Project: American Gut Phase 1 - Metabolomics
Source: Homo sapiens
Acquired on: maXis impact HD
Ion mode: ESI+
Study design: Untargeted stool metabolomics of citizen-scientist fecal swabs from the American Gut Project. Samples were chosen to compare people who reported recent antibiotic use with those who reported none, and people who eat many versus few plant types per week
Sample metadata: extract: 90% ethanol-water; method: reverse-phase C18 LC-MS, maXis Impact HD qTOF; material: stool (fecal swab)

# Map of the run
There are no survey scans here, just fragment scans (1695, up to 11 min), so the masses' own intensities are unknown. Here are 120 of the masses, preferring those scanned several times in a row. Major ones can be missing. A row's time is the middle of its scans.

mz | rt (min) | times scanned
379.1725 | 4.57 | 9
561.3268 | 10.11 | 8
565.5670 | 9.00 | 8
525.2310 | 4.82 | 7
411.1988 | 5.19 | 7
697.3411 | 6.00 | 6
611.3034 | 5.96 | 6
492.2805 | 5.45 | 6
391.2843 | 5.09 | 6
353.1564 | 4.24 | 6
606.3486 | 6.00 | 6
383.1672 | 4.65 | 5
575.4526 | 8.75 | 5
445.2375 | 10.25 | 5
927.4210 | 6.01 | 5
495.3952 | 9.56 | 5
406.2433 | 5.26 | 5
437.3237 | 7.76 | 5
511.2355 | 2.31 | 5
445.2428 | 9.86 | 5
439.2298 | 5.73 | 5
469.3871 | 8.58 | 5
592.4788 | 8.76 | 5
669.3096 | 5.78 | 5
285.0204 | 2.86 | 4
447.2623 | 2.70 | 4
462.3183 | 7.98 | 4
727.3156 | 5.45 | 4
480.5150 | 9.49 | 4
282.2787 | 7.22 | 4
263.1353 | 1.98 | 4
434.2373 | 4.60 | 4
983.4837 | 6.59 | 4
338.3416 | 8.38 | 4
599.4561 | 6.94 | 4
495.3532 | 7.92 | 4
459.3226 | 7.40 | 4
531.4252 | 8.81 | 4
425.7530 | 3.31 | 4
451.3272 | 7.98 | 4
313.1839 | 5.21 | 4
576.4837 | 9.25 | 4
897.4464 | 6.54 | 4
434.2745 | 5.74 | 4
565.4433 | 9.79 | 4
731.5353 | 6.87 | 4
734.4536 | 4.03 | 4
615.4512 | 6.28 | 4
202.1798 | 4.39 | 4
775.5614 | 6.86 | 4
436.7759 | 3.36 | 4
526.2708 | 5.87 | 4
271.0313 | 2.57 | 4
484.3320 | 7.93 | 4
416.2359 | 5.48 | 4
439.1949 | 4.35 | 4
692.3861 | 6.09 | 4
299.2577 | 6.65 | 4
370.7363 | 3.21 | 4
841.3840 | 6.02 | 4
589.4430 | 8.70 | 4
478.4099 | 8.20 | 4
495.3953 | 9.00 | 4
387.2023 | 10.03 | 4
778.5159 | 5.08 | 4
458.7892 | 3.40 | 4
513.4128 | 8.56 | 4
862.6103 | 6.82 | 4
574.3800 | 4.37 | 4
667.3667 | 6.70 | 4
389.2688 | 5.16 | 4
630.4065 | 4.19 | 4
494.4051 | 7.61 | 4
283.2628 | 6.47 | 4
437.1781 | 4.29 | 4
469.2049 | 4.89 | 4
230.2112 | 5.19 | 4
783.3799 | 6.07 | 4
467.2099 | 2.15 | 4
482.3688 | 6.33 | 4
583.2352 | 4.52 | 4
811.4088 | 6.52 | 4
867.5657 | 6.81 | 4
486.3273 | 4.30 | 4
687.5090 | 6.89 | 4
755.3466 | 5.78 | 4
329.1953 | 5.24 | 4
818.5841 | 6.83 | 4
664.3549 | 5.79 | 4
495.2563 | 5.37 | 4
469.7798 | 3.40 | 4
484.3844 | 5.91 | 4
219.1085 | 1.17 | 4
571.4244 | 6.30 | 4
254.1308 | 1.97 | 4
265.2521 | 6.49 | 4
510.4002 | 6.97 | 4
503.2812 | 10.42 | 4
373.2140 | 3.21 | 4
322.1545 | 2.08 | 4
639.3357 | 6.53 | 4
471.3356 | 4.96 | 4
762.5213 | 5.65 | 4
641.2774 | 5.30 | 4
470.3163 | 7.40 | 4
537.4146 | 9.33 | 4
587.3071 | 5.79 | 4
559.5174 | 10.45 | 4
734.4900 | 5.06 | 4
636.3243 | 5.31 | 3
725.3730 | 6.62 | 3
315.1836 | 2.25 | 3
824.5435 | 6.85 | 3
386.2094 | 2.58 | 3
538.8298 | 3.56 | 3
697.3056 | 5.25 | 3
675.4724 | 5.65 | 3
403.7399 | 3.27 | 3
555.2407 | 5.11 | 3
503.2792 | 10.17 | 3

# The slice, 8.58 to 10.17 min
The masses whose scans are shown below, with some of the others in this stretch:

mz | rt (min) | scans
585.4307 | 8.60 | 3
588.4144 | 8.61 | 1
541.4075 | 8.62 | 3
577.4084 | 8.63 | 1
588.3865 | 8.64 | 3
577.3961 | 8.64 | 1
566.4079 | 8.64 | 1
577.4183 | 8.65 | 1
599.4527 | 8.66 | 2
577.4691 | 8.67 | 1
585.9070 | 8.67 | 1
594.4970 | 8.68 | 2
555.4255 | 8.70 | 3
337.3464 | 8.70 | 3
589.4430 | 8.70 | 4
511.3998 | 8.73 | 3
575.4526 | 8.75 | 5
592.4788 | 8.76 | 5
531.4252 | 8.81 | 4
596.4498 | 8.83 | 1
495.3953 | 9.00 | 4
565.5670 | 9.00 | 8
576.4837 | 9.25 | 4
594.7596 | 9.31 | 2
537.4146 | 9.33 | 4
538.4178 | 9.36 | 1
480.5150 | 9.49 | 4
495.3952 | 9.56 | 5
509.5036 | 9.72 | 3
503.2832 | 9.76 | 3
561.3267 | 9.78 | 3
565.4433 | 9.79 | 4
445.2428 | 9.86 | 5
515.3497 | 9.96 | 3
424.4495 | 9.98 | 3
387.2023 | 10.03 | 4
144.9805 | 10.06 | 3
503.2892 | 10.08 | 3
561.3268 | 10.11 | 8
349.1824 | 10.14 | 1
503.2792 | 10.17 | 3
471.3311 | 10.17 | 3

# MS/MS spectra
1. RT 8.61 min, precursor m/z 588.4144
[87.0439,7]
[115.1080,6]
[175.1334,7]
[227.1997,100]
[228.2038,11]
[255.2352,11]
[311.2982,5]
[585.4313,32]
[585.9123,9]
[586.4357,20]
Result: Best ion formula, uncertain: C31H58NO9+. This scan alone may not settle the call. Estimated probability 0.68.
Fragment ions: m/z 87.0439 C4H7O2+; m/z 175.1334 C9H19O3+; m/z 227.1997 C14H27O2+

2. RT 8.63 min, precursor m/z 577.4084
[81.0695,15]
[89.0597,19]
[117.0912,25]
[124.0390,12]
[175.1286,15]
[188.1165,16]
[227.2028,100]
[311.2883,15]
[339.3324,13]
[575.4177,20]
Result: Best ion formula, uncertain: C34H57O7+. This scan alone may not settle the call.

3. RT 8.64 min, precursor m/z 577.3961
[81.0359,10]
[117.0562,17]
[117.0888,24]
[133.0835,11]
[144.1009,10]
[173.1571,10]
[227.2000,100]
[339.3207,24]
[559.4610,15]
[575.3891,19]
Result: Best ion formula, uncertain: C30H57O10+. This scan alone may not settle the call. Much of the strong signal is not assigned to this ion.

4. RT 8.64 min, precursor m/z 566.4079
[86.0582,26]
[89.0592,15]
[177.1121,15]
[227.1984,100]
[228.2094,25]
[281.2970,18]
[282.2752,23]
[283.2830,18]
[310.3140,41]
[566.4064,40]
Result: By mass alone: 89.0592 C4H9O2+.

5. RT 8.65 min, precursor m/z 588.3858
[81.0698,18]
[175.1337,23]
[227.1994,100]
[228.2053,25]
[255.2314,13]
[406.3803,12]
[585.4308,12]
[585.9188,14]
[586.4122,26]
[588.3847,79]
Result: By mass alone: 81.0698 C6H9+.

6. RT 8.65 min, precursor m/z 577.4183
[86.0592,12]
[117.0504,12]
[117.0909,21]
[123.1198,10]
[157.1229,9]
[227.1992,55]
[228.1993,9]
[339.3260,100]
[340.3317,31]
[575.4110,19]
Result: By mass alone: 157.1229 C9H17O2+, 86.0592 C4H8NO+.

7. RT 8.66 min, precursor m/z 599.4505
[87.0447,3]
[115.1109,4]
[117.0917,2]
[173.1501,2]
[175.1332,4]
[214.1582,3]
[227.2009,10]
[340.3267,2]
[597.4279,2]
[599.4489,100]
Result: Best ion formula, uncertain: C32H64NaO8+. Another ion of the same compound would help confirm this. Estimated probability 0.74.
Fragment ions: m/z 87.0447 C4H7O2+; m/z 115.1109 C7H15O+; m/z 117.0917 C6H13O2+; m/z 175.1332 C9H19O3+; m/z 227.2009 C14H27O2+; m/z 599.4489 precursor

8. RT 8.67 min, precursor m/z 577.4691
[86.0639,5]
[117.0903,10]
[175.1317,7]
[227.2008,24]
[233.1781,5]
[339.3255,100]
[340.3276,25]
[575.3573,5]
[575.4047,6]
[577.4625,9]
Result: Best ion formula, uncertain: C32H65O8+. This scan alone may not settle the call. Estimated probability 0.79.
Fragment ions: m/z 117.0903 C6H13O2+; m/z 175.1317 C9H19O3+; m/z 227.2008 C14H27O2+; m/z 339.3255 C22H43O2+; m/z 577.4625 precursor

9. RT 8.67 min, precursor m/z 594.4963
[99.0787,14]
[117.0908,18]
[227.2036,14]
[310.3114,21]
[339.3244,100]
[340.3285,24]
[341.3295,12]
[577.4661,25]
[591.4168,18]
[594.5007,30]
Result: Best ion formula, uncertain: C32H68NO8+. Another ion of the same compound would help confirm this. Much of the strong signal is not assigned to this ion.

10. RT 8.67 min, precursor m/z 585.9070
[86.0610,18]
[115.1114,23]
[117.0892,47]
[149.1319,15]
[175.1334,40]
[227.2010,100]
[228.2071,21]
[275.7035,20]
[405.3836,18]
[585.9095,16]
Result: By mass alone: 149.1319 C11H17+.

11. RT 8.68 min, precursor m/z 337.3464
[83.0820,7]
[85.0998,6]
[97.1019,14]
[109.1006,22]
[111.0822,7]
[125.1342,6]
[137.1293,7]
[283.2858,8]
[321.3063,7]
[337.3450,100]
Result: Best ion formula, uncertain: C23H45O+. This scan alone may not settle the call.

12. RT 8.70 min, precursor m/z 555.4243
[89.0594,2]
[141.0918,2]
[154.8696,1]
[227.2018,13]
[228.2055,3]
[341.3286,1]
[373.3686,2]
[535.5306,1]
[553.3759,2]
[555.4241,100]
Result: The ion is C30H60NaO7+. This scan alone may not settle the call.

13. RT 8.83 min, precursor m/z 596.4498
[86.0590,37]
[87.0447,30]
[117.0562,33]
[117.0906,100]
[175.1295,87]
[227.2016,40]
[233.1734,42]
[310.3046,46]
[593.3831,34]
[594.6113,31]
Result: By mass alone: 87.0447 C4H7O2+, 86.0590 C4H8NO+.

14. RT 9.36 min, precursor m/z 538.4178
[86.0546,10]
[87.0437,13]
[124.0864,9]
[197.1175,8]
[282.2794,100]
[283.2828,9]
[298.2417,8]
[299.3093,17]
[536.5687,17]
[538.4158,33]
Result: By mass alone: 124.0864 C6H10N3+, 87.0437 C4H7O2+.

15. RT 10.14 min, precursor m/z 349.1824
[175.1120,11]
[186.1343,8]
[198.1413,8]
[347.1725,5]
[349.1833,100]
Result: Best ion formula, uncertain: C20H29O3S+.

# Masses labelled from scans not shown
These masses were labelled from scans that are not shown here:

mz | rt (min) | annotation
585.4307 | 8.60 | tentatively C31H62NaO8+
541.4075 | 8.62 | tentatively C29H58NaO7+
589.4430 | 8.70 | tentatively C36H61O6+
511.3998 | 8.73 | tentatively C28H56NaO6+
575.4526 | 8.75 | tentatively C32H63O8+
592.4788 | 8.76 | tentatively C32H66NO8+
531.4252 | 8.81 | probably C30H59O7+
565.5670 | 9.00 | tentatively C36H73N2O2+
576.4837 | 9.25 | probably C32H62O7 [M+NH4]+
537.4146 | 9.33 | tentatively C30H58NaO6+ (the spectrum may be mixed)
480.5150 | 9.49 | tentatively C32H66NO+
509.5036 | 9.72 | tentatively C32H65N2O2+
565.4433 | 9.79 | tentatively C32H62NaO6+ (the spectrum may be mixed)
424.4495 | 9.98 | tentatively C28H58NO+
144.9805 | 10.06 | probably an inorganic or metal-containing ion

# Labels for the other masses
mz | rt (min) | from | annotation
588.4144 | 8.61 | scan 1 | tentatively C31H58NO9+
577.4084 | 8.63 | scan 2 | tentatively C34H57O7+
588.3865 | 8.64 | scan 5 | unlabelled
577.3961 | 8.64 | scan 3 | tentatively C30H57O10+ (the spectrum may be mixed)
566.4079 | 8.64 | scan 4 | unlabelled
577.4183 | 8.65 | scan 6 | unlabelled
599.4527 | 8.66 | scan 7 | tentatively C32H64NaO8+
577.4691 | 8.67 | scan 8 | tentatively C32H65O8+
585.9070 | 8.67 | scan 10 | unlabelled
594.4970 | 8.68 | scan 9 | tentatively C32H68NO8+ (the spectrum may be mixed)
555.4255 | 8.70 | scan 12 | probably C30H60NaO7+
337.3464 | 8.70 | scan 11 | tentatively C23H45O+
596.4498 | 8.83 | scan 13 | unlabelled
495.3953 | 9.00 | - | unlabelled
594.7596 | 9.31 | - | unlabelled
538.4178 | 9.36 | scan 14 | unlabelled
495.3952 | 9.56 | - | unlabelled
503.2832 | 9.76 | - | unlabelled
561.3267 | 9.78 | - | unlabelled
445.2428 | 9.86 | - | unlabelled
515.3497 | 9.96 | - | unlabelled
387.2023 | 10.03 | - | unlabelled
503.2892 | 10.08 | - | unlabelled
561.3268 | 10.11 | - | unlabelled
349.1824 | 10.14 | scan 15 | tentatively C20H29O3S+
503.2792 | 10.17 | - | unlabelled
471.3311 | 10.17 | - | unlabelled